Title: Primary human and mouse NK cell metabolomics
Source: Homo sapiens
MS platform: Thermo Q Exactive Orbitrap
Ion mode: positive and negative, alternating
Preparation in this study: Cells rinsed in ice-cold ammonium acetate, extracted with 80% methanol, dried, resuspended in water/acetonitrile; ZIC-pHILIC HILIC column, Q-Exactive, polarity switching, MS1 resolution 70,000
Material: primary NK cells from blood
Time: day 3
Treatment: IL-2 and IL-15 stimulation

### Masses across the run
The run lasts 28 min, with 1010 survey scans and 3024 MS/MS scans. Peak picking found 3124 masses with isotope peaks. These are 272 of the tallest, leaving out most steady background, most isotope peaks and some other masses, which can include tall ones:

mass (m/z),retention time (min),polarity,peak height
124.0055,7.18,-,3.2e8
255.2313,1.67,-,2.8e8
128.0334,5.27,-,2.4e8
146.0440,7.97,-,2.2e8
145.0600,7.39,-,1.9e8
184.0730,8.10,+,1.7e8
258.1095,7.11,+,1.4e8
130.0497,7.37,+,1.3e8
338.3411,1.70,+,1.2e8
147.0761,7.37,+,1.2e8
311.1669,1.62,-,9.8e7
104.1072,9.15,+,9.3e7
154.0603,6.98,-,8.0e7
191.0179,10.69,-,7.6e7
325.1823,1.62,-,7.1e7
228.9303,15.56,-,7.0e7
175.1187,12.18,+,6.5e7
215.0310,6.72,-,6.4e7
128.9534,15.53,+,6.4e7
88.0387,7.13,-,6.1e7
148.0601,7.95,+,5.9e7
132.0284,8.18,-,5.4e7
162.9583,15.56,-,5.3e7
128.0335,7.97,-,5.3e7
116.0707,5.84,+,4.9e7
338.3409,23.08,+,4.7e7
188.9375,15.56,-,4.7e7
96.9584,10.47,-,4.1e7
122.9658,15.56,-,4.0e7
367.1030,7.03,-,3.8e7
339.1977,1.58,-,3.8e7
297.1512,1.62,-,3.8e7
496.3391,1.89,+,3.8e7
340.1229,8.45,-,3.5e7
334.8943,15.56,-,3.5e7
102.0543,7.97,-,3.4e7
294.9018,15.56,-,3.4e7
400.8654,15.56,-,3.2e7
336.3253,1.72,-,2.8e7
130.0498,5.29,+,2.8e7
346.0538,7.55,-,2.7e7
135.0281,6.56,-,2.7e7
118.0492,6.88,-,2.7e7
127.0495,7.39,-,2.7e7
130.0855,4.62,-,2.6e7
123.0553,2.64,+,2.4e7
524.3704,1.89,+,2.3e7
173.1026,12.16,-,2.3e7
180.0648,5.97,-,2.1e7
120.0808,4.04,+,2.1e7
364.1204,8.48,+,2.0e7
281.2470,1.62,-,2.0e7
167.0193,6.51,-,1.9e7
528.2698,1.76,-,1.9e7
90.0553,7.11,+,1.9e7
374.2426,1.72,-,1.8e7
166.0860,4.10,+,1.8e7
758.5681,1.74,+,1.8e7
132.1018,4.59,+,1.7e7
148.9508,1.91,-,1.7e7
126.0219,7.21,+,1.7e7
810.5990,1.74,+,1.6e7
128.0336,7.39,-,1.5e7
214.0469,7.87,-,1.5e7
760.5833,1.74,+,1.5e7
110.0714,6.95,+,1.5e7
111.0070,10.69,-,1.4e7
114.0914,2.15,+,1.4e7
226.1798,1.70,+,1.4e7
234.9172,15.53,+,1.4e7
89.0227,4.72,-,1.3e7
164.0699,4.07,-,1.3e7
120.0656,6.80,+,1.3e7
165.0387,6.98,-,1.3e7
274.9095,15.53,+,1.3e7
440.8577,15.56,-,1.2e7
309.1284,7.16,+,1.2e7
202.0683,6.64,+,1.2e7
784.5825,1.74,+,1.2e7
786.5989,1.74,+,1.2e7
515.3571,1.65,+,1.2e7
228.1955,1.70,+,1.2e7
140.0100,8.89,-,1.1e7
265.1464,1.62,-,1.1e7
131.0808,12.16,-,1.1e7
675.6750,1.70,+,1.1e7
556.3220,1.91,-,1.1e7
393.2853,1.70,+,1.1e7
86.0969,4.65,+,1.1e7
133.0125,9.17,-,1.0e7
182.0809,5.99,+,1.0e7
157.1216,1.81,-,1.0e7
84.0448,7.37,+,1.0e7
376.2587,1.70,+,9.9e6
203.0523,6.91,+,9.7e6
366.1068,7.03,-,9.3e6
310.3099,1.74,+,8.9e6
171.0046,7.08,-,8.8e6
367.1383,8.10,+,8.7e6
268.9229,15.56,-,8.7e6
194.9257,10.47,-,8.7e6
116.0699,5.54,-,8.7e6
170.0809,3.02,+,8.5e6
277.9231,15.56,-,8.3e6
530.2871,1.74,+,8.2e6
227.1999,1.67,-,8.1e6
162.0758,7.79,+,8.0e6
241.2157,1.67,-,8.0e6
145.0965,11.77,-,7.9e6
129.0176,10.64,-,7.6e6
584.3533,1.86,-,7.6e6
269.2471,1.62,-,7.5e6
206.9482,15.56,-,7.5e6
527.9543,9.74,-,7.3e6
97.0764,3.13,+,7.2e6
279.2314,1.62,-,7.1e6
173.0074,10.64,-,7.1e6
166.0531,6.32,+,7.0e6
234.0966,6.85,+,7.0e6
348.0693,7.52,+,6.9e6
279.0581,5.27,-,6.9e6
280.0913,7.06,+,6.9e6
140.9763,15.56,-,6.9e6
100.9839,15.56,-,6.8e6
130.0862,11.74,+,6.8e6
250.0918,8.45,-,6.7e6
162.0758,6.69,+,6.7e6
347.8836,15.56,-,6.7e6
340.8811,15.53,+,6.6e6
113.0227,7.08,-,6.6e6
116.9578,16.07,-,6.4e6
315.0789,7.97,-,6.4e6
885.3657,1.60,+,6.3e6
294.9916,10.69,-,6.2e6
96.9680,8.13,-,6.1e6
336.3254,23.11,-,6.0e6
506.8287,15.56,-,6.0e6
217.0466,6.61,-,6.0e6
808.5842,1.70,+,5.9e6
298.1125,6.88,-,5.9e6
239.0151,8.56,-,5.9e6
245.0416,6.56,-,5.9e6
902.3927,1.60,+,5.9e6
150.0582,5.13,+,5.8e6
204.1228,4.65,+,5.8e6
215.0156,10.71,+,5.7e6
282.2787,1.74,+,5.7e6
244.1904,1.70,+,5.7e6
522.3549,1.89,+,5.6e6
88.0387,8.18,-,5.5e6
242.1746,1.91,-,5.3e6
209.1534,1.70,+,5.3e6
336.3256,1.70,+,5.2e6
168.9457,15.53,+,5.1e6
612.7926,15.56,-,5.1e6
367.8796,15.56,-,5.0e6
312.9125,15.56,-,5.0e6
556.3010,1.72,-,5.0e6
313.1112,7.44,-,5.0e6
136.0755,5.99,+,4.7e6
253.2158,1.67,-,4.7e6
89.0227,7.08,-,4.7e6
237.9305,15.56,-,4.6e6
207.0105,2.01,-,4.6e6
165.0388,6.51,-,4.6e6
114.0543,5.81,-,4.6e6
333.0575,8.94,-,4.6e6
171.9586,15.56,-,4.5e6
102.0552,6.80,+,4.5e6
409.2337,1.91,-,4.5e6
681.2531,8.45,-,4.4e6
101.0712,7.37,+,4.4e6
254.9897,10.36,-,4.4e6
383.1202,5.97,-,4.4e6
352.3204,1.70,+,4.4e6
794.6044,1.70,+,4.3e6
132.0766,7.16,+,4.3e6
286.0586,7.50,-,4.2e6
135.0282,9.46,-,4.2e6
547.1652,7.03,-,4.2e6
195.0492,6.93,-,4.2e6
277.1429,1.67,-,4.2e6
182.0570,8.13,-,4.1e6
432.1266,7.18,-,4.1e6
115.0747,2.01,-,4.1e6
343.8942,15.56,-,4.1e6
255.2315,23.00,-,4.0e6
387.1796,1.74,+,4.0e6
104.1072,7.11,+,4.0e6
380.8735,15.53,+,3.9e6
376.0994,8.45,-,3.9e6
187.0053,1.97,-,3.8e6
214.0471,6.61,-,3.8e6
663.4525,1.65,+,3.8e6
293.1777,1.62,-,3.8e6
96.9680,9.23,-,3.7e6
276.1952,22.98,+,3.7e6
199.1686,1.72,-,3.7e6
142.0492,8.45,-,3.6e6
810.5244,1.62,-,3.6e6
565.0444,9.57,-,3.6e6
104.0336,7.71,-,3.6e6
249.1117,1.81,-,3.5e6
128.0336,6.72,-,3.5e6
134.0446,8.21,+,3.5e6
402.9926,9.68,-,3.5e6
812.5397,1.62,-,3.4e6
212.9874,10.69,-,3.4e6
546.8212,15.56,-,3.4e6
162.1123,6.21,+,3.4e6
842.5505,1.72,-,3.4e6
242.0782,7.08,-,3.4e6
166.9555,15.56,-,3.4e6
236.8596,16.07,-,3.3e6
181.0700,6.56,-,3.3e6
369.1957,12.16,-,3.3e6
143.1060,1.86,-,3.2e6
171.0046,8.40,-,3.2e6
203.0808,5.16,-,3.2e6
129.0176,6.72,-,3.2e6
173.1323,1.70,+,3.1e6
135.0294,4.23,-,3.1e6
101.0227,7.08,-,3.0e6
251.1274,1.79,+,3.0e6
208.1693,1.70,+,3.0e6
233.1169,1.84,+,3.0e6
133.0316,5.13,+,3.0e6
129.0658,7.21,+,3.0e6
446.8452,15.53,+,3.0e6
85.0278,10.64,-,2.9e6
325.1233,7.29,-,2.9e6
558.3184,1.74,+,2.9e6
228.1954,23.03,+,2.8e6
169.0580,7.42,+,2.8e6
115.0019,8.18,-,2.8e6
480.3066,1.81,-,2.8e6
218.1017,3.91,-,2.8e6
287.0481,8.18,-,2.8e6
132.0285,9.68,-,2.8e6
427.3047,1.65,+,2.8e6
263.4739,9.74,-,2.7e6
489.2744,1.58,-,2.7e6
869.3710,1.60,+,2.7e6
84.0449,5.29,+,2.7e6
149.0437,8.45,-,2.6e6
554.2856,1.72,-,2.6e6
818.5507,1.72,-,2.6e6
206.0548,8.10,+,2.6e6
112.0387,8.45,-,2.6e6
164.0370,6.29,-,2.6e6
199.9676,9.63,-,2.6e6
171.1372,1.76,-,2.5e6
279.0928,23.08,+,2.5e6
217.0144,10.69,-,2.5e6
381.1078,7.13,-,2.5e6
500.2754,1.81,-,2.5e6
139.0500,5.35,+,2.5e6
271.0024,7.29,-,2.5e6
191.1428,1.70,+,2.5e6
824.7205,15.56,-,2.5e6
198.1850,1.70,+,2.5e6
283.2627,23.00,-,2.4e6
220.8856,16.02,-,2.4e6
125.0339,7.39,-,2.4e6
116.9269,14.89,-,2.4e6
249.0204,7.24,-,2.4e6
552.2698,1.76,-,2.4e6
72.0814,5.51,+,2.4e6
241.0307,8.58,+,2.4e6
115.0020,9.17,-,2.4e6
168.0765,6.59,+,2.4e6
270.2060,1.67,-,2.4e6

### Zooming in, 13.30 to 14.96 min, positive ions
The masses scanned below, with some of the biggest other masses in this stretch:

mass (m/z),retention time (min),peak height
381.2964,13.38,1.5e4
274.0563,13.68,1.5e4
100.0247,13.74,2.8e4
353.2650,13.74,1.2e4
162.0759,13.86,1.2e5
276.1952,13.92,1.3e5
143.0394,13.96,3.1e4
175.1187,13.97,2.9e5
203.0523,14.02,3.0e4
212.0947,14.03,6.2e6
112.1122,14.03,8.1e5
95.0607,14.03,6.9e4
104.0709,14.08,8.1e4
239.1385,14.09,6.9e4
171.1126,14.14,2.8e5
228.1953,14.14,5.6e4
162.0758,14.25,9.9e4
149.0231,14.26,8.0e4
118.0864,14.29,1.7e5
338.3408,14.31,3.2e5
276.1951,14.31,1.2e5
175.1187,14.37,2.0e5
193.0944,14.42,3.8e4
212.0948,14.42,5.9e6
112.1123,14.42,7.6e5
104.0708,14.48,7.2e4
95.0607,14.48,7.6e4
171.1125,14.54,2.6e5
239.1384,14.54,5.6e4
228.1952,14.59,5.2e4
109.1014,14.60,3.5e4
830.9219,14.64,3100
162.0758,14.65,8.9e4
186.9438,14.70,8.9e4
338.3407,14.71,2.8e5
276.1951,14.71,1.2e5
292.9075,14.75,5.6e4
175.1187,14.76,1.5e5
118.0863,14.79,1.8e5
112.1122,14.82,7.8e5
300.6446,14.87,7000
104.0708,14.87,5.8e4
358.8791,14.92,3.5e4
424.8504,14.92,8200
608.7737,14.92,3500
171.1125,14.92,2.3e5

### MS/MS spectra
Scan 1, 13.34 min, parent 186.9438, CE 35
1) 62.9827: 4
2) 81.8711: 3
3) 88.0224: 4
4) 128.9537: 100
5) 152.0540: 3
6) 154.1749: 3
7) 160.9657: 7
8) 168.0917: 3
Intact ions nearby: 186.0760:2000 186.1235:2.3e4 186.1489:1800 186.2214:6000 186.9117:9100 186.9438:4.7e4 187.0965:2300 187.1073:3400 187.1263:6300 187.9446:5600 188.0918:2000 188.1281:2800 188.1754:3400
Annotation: Reads as inorganic or metal-containing ion.

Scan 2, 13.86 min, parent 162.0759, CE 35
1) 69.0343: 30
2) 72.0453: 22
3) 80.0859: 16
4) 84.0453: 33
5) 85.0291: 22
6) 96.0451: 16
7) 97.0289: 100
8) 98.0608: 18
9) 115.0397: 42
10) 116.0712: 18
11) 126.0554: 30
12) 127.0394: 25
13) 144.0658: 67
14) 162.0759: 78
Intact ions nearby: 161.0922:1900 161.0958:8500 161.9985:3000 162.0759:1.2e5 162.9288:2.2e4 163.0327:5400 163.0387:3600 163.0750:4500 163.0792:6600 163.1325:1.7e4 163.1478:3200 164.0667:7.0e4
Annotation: Composition C6H12NO4+; not identified further.
Peak formulas, by exact mass:
69.0343 C4H5O+ (C2H7NO3 lost)
72.0453 C3H6NO+ (C3H6O3 lost)
84.0453 C4H6NO+ (C2H6O3 lost)
85.0291 C4H5O2+ (C2H7NO2 lost)
96.0451 C5H6NO+
97.0289 C5H5O2+
98.0608 C5H8NO+ (CH2O2 + H2O lost)
115.0397 C5H7O3+ (CH5NO lost)
116.0712 C5H10NO2+ (CH2O2 lost)
126.0554 C6H8NO2+ (2 H2O lost)
127.0394 C6H7O3+ (H2O + NH3 lost)
144.0658 C6H10NO3+ (H2O lost)
162.0759 C6H12NO4+ (precursor)

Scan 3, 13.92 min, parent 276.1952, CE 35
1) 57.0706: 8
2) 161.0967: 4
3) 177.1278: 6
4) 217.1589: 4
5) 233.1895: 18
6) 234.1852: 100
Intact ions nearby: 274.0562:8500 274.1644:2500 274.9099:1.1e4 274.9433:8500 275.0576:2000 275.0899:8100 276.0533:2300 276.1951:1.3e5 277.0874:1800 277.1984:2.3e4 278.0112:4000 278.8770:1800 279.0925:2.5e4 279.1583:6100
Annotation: Composition C17H26NO2+; not identified further.
Peak formulas, by exact mass:
57.0706 C4H9+
161.0967 C11H13O+
177.1278 C12H17O+ (C5H9NO lost)
233.1895 C16H25O+ (HNCO lost)
234.1852 C15H24NO+ (C2H2O lost)

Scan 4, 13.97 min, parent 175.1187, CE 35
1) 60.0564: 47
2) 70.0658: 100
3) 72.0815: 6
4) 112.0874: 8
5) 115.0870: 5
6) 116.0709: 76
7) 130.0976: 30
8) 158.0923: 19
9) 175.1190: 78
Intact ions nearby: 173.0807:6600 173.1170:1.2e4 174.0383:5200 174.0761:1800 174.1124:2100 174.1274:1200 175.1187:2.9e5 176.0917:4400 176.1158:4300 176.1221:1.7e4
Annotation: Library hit: Arginine; C6H14N4O2; [M+H]+; C(N)(CCCNC(=N)N)C(=O)O. Regioisomers cannot be ruled out by MS2. Class: Carboxylic acids and derivatives.
Peak formulas, by exact mass:
70.0658 C4H8N+
72.0815 C4H10N+
112.0874 C5H10N3+ (CH5NO2 lost)
115.0870 C5H11N2O+ (CH4N2O lost)
116.0709 C5H10NO2+ (*CCCC(N)C(=O)O)
130.0976 C5H12N3O+ (CH3NO lost)
158.0923 C6H12N3O2+ (NH3 lost)
175.1190 C6H15N4O2+ (precursor)

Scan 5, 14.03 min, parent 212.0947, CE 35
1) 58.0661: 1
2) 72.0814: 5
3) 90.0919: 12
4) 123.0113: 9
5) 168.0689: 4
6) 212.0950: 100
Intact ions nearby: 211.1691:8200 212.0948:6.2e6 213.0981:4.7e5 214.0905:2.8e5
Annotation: Composition C7H18NO4S+; not identified further. Class: Organic sulfonic acids and derivatives.
Peak formulas, by exact mass:
58.0661 C3H8N+
72.0814 C4H10N+
90.0919 C4H12NO+
123.0113 C3H7O3S+ (C4H11NO lost)
168.0689 C5H14NO3S+ (C2H4O lost)
212.0950 C7H18NO4S+ (precursor)

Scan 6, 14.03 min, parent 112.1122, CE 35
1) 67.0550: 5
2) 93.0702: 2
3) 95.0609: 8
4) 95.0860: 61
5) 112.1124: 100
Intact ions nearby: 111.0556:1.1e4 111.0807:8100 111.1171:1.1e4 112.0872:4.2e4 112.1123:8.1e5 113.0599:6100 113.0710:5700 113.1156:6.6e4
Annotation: Composition C7H14N+; not identified further.
Peak formulas, by exact mass:
67.0550 C5H7+ (C2H7N lost)
95.0860 C7H11+ (NH3 lost)
112.1124 C7H14N+ (precursor)

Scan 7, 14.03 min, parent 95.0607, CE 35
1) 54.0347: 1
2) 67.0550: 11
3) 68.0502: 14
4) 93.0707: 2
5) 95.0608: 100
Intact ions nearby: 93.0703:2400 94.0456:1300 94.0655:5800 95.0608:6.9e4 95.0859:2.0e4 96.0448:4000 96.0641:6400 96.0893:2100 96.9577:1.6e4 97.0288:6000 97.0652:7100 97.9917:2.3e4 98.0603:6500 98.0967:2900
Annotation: C5H7N2+; most likely C5H6N2 as [M+H]+. No structure assigned.
Peak formulas, by exact mass:
54.0347 C3H4N+ (C2H3N lost)
68.0502 C4H6N+ (HCN lost)
95.0608 C5H7N2+ (precursor)
Candidates for C5H6N2 [M+H]+, with the chance of each:
2-methylpyrazine, Cc1cnccn1 21%
something else 79%

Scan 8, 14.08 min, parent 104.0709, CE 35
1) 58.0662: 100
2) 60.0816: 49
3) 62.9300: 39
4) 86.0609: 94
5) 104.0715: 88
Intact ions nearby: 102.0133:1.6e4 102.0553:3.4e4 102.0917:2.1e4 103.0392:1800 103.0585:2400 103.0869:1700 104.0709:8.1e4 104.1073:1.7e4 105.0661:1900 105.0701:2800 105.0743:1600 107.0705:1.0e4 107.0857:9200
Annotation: C4H10NO2+; most likely C4H9NO2 as [M+H]+. No structure assigned.
Peak formulas, by exact mass:
58.0662 C3H8N+ (CH2O2 lost)
60.0816 C3H10N+ (CO2 lost)
86.0609 C4H8NO+ (H2O lost)
104.0715 C4H10NO2+ (precursor)
Candidates for C4H9NO2 [M+H]+, with the chance of each:
3-aminoisobutanoic acid, CC(CN)C(=O)O 23%
something else 77%

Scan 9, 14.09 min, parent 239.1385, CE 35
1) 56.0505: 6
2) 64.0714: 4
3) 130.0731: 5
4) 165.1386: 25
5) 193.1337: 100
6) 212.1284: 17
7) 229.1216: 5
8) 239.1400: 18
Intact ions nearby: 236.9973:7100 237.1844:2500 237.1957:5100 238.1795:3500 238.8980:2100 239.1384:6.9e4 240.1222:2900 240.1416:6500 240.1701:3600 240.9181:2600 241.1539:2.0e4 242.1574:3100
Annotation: Composition C12H19N2O3+; not identified further.
Peak formulas, by exact mass:
56.0505 C3H6N+
165.1386 C10H17N2+ (C2H2O3 lost)
193.1337 C11H17N2O+ (CH2O2 lost)
212.1284 C11H18NO3+ (HCN lost)
239.1400 C12H19N2O3+ (precursor)
Candidates for C12H18N2O3 [M+H]+, with the chance of each:
O=C(O)C1C2CNCC(C2)C2CCCC(=O)N21 4%
2-amino-6-(2-formyl-5-methylpyrrol-1-yl)hexanoic acid, Cc1ccc(C=O)n1CCCCC(N)C(=O)O (in silico) 4%
O=C(O)C1CC2(CN1)CC1(CCCC1)NC2=O 3%
something else 89%

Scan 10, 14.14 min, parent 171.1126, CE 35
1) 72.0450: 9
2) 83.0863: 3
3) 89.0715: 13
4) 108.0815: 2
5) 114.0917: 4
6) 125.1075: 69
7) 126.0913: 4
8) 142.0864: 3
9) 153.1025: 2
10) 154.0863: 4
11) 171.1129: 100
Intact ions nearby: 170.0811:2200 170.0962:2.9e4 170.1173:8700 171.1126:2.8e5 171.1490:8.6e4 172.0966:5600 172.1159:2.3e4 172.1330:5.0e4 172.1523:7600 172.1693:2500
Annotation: Composition C8H15N2O2+; not identified further.
Peak formulas, by exact mass:
72.0450 C3H6NO+ (C5H9NO lost)
83.0863 C6H11+ (C2H4N2O2 lost)
89.0715 C3H9N2O+ (C5H6O lost)
114.0917 C6H12NO+ (C2H3NO lost)
125.1075 C7H13N2+ (CH2O2 lost)
126.0913 C7H12NO+ (CH3NO lost)
142.0864 C7H12NO2+ (CH3N lost)
154.0863 C8H12NO2+ (NH3 lost)
171.1129 C8H15N2O2+ (precursor)

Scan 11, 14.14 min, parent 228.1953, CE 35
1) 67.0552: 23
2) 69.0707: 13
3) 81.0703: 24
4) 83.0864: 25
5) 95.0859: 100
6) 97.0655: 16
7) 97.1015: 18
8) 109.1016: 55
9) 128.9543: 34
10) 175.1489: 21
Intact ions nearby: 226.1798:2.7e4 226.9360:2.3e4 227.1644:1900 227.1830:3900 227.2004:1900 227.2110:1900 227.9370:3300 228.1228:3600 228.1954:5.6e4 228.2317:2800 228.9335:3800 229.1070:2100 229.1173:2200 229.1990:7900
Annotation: Composition C13H26NO2+; not identified further.
Peak formulas, by exact mass:
67.0552 C5H7+
69.0707 C5H9+
81.0703 C6H9+
83.0864 C6H11+
95.0859 C7H11+
97.0655 C6H9O+
97.1015 C7H13+
109.1016 C8H13+
175.1489 C13H19+ (2 H2O + NH3 lost)

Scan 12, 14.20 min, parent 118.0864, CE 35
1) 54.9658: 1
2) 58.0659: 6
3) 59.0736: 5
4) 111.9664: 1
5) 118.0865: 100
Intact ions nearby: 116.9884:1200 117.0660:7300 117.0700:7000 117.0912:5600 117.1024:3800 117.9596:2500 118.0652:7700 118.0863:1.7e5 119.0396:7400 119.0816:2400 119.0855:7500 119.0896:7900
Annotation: Composition C5H12NO2+; not identified further. Class: Carboxylic acids and derivatives.
Peak formulas, by exact mass:
58.0659 C3H8N+ (C2H4O2 lost)
118.0865 C5H12NO2+ (precursor)

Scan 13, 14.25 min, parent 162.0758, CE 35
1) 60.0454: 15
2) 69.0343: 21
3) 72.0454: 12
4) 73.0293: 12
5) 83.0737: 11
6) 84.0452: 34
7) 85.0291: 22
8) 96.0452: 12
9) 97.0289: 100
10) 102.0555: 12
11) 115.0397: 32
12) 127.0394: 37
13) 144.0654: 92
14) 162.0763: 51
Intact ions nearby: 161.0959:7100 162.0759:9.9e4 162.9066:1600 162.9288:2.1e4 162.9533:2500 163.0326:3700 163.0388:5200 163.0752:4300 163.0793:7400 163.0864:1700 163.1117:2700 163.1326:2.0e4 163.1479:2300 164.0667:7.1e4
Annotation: Tentatively Glucosamine, NC1C(O)OC(CO)C(O)C1O or a related isomer (C6H13NO5, [M+H-H2O]+).
Peak formulas, by exact mass:
60.0454 C2H6NO+
69.0343 C4H5O+ (C2H7NO3 lost)
72.0454 C3H6NO+ (C3H6O3 lost)
73.0293 C3H5O2+ (C3H7NO2 lost)
84.0452 C4H6NO+ (C2H6O3 lost)
85.0291 C4H5O2+ (C2H7NO2 lost)
96.0452 C5H6NO+
97.0289 C5H5O2+
102.0555 C4H8NO2+ (C2H4O2 lost)
115.0397 C5H7O3+ (CH5NO lost)
127.0394 C6H7O3+ (H2O + NH3 lost)
144.0654 C6H10NO3+ (H2O lost)
162.0763 C6H12NO4+ (precursor)
Candidates for C6H13NO5 [M+H-H2O]+, with the chance of each:
Glucosamine, NC1C(O)OC(CO)C(O)C1O 17%
1-amino-3,4,5,6-tetrahydroxyhexan-2-one, NCC(=O)C(O)C(O)C(O)CO 15%
3-amino-3-deoxy-glucopyranose, NC1C(O)C(O)OC(CO)C1O 9%
2-amino-3,4,5,6-tetrahydroxyhexanal, NC(C=O)C(O)C(O)C(O)CO 6%
4-amino-2-(hydroxymethyl)oxane-2,3,5-triol, NC1C(O)COC(O)(CO)C1O 4%
something else 49%

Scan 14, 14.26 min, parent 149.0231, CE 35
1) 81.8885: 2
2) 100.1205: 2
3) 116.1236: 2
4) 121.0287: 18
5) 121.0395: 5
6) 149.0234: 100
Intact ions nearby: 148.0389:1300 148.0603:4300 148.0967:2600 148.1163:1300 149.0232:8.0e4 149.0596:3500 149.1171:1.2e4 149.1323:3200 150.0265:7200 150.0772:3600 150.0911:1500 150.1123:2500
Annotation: Composition C8H5O3+; not identified further.
Peak formulas, by exact mass:
121.0287 C7H5O2+ (CO lost)
149.0234 C8H5O3+ (precursor)

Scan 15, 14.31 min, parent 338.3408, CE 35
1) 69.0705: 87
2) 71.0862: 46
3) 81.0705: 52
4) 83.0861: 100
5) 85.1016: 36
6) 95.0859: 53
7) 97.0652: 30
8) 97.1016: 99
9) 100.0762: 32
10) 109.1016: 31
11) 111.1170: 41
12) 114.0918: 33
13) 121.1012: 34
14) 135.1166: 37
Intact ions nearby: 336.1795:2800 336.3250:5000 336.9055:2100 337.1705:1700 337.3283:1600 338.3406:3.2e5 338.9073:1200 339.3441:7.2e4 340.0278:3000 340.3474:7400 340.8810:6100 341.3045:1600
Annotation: C22H44NO+; most likely C22H43NO as [M+H]+. No structure assigned. Class: Fatty Acyls.
Peak formulas, by exact mass:
69.0705 C5H9+
71.0862 C5H11+
81.0705 C6H9+
83.0861 C6H11+
85.1016 C6H13+
95.0859 C7H11+
97.0652 C6H9O+
97.1016 C7H13+
100.0762 C5H10NO+
109.1016 C8H13+
111.1170 C8H15+
114.0918 C6H12NO+
121.1012 C9H13+
135.1166 C10H15+

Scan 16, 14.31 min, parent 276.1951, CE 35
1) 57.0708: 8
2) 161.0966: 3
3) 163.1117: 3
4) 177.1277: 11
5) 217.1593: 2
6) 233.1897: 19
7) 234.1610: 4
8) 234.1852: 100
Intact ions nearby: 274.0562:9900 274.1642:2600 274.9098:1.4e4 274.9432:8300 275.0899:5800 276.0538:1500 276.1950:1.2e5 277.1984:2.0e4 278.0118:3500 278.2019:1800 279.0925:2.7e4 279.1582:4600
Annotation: Composition C17H26NO2+; not identified further.
Peak formulas, by exact mass:
57.0708 C4H9+
177.1277 C12H17O+ (C5H9NO lost)
233.1897 C16H25O+ (HNCO lost)
234.1852 C15H24NO+ (C2H2O lost)

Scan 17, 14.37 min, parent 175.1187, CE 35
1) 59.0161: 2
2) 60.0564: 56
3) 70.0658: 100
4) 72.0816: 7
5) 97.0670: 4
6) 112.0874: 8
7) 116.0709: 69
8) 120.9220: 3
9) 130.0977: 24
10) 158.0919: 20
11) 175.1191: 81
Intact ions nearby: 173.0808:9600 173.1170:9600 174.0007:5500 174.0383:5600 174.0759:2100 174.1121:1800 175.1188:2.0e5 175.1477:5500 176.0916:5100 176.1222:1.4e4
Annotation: Neutral formula C6H14N4O2 ([M+H]+); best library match Arginine, SMILES N=C(N)NCCCC(N)C(=O)O.
Peak formulas, by exact mass:
70.0658 C4H8N+
72.0816 C4H10N+
112.0874 C5H10N3+ (CH5NO2 lost)
116.0709 C5H10NO2+ (*CCCC(N)C(=O)O)
130.0977 C5H12N3O+ (CH3NO lost)
158.0919 C6H12N3O2+ (NH3 lost)
175.1191 C6H15N4O2+ (precursor)

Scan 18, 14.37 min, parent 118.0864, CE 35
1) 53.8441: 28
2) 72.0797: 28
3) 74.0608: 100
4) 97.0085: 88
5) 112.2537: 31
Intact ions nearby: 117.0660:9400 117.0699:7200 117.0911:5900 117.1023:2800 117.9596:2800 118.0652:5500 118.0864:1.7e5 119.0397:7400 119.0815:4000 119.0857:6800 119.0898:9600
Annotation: Composition C5H12NO2+; not identified further. Some main peaks are unassigned, so the spectrum may be mixed.

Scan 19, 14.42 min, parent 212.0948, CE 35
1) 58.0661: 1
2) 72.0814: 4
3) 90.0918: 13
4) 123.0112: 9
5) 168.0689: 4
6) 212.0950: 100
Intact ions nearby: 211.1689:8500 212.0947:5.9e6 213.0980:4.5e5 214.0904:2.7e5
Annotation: Composition C7H18NO4S+; not identified further. Class: Organic sulfonic acids and derivatives.
Peak formulas, by exact mass:
58.0661 C3H8N+
72.0814 C4H10N+
90.0918 C4H12NO+
123.0112 C3H7O3S+ (C4H11NO lost)
168.0689 C5H14NO3S+ (C2H4O lost)
212.0950 C7H18NO4S+ (precursor)

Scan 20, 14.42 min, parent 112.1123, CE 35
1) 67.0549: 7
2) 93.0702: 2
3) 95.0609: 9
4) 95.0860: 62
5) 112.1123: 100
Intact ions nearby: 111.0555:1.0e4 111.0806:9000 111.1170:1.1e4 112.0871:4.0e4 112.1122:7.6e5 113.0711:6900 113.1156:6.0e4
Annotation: Composition C7H14N+; not identified further.
Peak formulas, by exact mass:
67.0549 C5H7+ (C2H7N lost)
95.0860 C7H11+ (NH3 lost)
112.1123 C7H14N+ (precursor)

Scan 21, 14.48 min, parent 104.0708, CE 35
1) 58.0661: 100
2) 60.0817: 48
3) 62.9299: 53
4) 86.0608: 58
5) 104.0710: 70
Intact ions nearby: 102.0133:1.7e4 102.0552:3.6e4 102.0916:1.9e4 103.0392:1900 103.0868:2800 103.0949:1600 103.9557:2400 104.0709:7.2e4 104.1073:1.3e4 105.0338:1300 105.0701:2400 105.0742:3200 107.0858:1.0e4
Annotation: C4H10NO2+; most likely C4H9NO2 as [M+H]+. No structure assigned. Class: Carboxylic acids and derivatives.
Peak formulas, by exact mass:
58.0661 C3H8N+ (CH2O2 lost)
60.0817 C3H10N+ (CO2 lost)
86.0608 C4H8NO+ (H2O lost)
104.0710 C4H10NO2+ (precursor)
Candidates for C4H9NO2 [M+H]+, with the chance of each:
3-aminoisobutanoic acid, CC(CN)C(=O)O 23%
something else 77%

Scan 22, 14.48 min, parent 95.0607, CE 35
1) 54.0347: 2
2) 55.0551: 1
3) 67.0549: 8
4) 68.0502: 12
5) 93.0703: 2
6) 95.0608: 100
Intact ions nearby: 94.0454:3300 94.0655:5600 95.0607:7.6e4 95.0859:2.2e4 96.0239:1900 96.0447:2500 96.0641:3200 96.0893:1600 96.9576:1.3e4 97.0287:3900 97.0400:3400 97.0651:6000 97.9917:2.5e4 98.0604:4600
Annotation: C5H7N2+; most likely C5H6N2 as [M+H]+. No structure assigned.
Peak formulas, by exact mass:
54.0347 C3H4N+ (C2H3N lost)
55.0551 C4H7+ (CN2 lost)
68.0502 C4H6N+ (HCN lost)
95.0608 C5H7N2+ (precursor)
Candidates for C5H6N2 [M+H]+, with the chance of each:
2-methylpyrazine, Cc1cnccn1 21%
something else 79%

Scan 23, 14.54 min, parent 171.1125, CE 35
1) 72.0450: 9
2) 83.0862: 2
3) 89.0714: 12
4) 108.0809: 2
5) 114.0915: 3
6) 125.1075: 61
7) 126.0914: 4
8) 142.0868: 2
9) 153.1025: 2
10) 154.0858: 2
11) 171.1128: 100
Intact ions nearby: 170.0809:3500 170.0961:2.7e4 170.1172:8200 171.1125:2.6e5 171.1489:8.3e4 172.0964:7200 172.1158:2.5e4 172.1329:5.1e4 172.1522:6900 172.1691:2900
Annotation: Composition C8H15N2O2+; not identified further.
Peak formulas, by exact mass:
72.0450 C3H6NO+ (C5H9NO lost)
89.0714 C3H9N2O+ (C5H6O lost)
114.0915 C6H12NO+ (C2H3NO lost)
125.1075 C7H13N2+ (CH2O2 lost)
126.0914 C7H12NO+ (CH3NO lost)
171.1128 C8H15N2O2+ (precursor)

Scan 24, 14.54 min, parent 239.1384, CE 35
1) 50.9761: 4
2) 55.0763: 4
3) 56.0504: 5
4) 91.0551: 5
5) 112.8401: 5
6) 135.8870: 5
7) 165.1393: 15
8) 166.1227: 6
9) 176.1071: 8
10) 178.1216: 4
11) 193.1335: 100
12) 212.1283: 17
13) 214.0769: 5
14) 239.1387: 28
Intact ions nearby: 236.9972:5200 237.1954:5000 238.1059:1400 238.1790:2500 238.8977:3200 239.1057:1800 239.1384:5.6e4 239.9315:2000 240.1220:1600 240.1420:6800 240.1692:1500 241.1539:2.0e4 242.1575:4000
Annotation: Composition C12H19N2O3+; not identified further.
Peak formulas, by exact mass:
56.0504 C3H6N+
91.0551 C7H7+
165.1393 C10H17N2+ (C2H2O3 lost)
166.1227 C10H16NO+ (C2H3NO2 lost)
176.1071 C11H14NO+ (CH5NO2 lost)
193.1335 C11H17N2O+ (CH2O2 lost)
212.1283 C11H18NO3+ (HCN lost)
239.1387 C12H19N2O3+ (precursor)
Candidates for C12H18N2O3 [M+H]+, with the chance of each:
O=C(O)C1C2CNCC(C2)C2CCCC(=O)N21 4%
2-amino-6-(2-formyl-5-methylpyrrol-1-yl)hexanoic acid, Cc1ccc(C=O)n1CCCCC(N)C(=O)O (in silico) 4%
O=C(O)C1CC2(CN1)CC1(CCCC1)NC2=O 3%
something else 89%

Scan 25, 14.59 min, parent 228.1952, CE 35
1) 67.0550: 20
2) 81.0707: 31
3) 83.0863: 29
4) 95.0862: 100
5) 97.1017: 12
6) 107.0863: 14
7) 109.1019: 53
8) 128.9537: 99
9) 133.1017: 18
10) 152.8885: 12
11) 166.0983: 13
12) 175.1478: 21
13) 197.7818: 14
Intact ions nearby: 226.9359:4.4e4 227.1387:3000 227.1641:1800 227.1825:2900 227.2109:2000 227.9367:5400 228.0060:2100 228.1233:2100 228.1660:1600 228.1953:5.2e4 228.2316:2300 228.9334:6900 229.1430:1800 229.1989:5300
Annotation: Composition C13H26NO2+; not identified further.
Peak formulas, by exact mass:
67.0550 C5H7+
81.0707 C6H9+
83.0863 C6H11+
95.0862 C7H11+
97.1017 C7H13+
107.0863 C8H11+
109.1019 C8H13+
133.1017 C10H13+
175.1478 C13H19+ (2 H2O + NH3 lost)

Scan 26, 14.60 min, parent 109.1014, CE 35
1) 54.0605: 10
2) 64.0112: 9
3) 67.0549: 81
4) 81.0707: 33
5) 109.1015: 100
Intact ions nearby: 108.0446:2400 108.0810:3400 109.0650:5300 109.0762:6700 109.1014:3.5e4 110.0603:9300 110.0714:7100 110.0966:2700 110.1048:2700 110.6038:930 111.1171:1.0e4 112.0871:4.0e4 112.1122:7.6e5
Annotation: Composition C8H13+; not identified further.
Peak formulas, by exact mass:
67.0549 C5H7+ (C3H6 lost)
81.0707 C6H9+ (C2H4 lost)
109.1015 C8H13+ (precursor)

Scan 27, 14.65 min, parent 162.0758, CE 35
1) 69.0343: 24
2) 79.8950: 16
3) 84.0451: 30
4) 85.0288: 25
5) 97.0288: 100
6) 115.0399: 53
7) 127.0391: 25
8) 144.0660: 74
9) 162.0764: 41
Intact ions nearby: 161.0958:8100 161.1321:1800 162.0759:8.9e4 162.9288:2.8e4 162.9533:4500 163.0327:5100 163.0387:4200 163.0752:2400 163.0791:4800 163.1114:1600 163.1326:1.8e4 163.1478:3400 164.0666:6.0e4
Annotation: Composition C6H12NO4+; not identified further.
Peak formulas, by exact mass:
69.0343 C4H5O+ (C2H7NO3 lost)
84.0451 C4H6NO+ (C2H6O3 lost)
85.0288 C4H5O2+ (C2H7NO2 lost)
97.0288 C5H5O2+
115.0399 C5H7O3+ (CH5NO lost)
127.0391 C6H7O3+ (H2O + NH3 lost)
144.0660 C6H10NO3+ (H2O lost)
162.0764 C6H12NO4+ (precursor)

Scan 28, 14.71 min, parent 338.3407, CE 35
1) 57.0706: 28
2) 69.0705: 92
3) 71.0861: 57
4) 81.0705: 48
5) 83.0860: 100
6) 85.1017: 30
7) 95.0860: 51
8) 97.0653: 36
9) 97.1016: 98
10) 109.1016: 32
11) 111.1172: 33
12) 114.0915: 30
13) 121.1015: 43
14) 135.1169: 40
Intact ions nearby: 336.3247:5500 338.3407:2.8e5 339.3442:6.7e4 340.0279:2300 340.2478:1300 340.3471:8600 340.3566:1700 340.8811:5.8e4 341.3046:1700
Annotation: C22H43NO, seen as [M+H]+: FA 22:1 amide. Double-bond position and branching are not determined. Class: fatty acid amide.
Peak formulas, by exact mass:
57.0706 C4H9+
69.0705 C5H9+
71.0861 C5H11+
81.0705 C6H9+
83.0860 C6H11+
85.1017 C6H13+
95.0860 C7H11+
97.0653 C6H9O+
97.1016 C7H13+
109.1016 C8H13+
111.1172 C8H15+
114.0915 C6H12NO+
121.1015 C9H13+
135.1169 C10H15+

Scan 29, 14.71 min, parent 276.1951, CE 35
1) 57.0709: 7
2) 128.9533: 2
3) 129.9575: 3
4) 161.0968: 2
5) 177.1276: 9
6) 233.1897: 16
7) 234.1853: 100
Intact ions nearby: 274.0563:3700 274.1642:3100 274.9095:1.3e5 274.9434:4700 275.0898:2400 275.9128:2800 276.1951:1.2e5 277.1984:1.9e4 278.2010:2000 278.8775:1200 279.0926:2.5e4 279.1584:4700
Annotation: Composition C17H26NO2+; not identified further.
Peak formulas, by exact mass:
57.0709 C4H9+
177.1276 C12H17O+ (C5H9NO lost)
233.1897 C16H25O+ (HNCO lost)
234.1853 C15H24NO+ (C2H2O lost)

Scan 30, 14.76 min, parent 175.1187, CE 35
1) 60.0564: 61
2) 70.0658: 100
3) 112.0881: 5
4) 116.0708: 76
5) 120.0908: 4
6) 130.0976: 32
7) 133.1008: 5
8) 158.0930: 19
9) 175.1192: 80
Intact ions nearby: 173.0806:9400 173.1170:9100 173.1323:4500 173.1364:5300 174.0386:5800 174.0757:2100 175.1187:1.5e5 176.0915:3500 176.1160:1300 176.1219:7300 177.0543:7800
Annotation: Level 2: Arginine | C6H14N4O2 | [M+H]+ | N=C(N)NCCCC(N)C(=O)O Stereochemistry is not determined. Class: Organic acids and derivatives / Carboxylic acids and derivatives.
Peak formulas, by exact mass:
70.0658 C4H8N+
116.0708 C5H10NO2+ (*CCCC(N)C(=O)O)
130.0976 C5H12N3O+ (CH3NO lost)
158.0930 C6H12N3O2+ (NH3 lost)
175.1192 C6H15N4O2+ (precursor)

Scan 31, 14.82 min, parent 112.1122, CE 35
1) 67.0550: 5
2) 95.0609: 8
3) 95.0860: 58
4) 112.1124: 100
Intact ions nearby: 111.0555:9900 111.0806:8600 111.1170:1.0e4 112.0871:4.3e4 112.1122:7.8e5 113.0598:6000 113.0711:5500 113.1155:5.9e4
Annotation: Composition C7H14N+; not identified further.
Peak formulas, by exact mass:
67.0550 C5H7+ (C2H7N lost)
95.0860 C7H11+ (NH3 lost)
112.1124 C7H14N+ (precursor)

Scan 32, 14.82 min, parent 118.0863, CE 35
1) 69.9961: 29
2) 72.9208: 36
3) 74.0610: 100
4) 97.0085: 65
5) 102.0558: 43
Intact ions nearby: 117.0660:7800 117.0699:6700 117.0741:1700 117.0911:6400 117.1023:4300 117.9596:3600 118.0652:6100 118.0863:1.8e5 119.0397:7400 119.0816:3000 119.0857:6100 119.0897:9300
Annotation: Composition C5H12NO2+; not identified further.
Peak formulas, by exact mass:
74.0610 C3H8NO+ (C2H4O lost)
102.0558 C4H8NO2+ (CH4 lost)

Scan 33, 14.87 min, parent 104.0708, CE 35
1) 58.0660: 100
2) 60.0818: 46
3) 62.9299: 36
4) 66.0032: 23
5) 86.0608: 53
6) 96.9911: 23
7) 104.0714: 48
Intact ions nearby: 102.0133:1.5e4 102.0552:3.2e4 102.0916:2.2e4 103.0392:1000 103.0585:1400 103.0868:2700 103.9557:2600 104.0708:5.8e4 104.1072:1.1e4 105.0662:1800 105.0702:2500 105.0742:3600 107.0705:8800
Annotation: C4H10NO2+; most likely C4H9NO2 as [M+H]+. No structure assigned. Class: Carboxylic acids and derivatives.
Peak formulas, by exact mass:
58.0660 C3H8N+ (CH2O2 lost)
60.0818 C3H10N+ (CO2 lost)
86.0608 C4H8NO+ (H2O lost)
104.0714 C4H10NO2+ (precursor)
Candidates for C4H9NO2 [M+H]+, with the chance of each:
3-aminoisobutanoic acid, CC(CN)C(=O)O 22%
something else 78%

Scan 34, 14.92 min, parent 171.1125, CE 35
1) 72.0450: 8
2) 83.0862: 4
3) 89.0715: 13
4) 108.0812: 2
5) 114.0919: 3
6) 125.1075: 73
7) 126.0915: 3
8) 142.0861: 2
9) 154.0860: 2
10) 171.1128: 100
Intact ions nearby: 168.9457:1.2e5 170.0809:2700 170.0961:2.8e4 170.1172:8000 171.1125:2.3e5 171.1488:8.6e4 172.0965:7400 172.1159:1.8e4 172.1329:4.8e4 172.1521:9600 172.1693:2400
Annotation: Composition C8H15N2O2+; not identified further.
Peak formulas, by exact mass:
72.0450 C3H6NO+ (C5H9NO lost)
83.0862 C6H11+ (C2H4N2O2 lost)
89.0715 C3H9N2O+ (C5H6O lost)
125.1075 C7H13N2+ (CH2O2 lost)
126.0915 C7H12NO+ (CH3NO lost)
171.1128 C8H15N2O2+ (precursor)

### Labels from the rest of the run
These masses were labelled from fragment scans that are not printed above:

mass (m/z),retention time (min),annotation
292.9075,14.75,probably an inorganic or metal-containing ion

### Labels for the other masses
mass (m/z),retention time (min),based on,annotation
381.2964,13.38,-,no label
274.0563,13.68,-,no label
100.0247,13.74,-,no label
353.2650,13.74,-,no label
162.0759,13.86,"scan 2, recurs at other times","C6H12NO4+ (perhaps background, or a peak's tail)"
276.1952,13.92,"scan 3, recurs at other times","C17H26NO2+ (perhaps background, or a peak's tail)"
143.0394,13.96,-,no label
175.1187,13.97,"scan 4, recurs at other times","putatively Arginine, C6H14N4O2 [M+H]+ (perhaps background, or a peak's tail)"
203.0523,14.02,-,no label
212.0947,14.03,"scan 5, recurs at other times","C7H18NO4S+ (perhaps background, or a peak's tail)"
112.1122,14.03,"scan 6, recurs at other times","C7H14N+ (perhaps background, or a peak's tail)"
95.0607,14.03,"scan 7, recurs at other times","probably C5H6N2 [M+H]+ (perhaps background, or a peak's tail)"
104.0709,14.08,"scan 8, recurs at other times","probably C4H9NO2 [M+H]+ (perhaps background, or a peak's tail)"
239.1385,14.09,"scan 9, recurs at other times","C12H19N2O3+ (perhaps background, or a peak's tail)"
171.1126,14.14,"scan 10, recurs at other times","C8H15N2O2+ (perhaps background, or a peak's tail)"
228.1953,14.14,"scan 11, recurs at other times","C13H26NO2+ (perhaps background, or a peak's tail)"
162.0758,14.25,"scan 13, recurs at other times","tentatively Glucosamine or an isomer, C6H13NO5 [M+H-H2O]+ (perhaps background, or a peak's tail)"
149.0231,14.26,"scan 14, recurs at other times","C8H5O3+ (perhaps background, or a peak's tail)"
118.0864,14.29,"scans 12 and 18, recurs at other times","C5H12NO2+ (perhaps background, or a peak's tail)"
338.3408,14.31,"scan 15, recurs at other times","probably C22H43NO [M+H]+ (perhaps background, or a peak's tail)"
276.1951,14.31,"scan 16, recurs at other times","C17H26NO2+ (perhaps background, or a peak's tail)"
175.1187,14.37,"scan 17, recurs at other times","putatively Arginine, C6H14N4O2 [M+H]+ (perhaps background, or a peak's tail)"
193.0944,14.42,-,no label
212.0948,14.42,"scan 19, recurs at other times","C7H18NO4S+ (perhaps background, or a peak's tail)"
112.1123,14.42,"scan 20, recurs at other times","C7H14N+ (perhaps background, or a peak's tail)"
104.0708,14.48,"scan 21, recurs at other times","probably C4H9NO2 [M+H]+ (perhaps background, or a peak's tail)"
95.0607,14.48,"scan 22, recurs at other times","probably C5H6N2 [M+H]+ (perhaps background, or a peak's tail)"
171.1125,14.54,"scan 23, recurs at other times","C8H15N2O2+ (perhaps background, or a peak's tail)"
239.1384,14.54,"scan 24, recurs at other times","C12H19N2O3+ (perhaps background, or a peak's tail)"
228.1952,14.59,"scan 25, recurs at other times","C13H26NO2+ (perhaps background, or a peak's tail)"
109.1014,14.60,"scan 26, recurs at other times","C8H13+ (perhaps background, or a peak's tail)"
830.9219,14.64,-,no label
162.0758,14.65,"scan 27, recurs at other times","C6H12NO4+ (perhaps background, or a peak's tail)"
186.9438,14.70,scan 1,probably an inorganic or metal-containing ion
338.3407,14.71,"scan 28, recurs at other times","putatively FA 22:1 amide, C22H43NO [M+H]+, usually a lab contaminant (perhaps background, or a peak's tail)"
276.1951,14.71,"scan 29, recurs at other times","C17H26NO2+ (perhaps background, or a peak's tail)"
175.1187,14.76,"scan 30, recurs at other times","putatively Arginine, C6H14N4O2 [M+H]+ (perhaps background, or a peak's tail)"
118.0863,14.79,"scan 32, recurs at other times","C5H12NO2+ (perhaps background, or a peak's tail)"
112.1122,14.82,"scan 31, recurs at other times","C7H14N+ (perhaps background, or a peak's tail)"
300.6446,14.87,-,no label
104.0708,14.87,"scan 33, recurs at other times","probably C4H9NO2 [M+H]+ (perhaps background, or a peak's tail)"
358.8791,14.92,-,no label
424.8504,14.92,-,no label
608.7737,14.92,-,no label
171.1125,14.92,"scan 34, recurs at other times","C8H15N2O2+ (perhaps background, or a peak's tail)"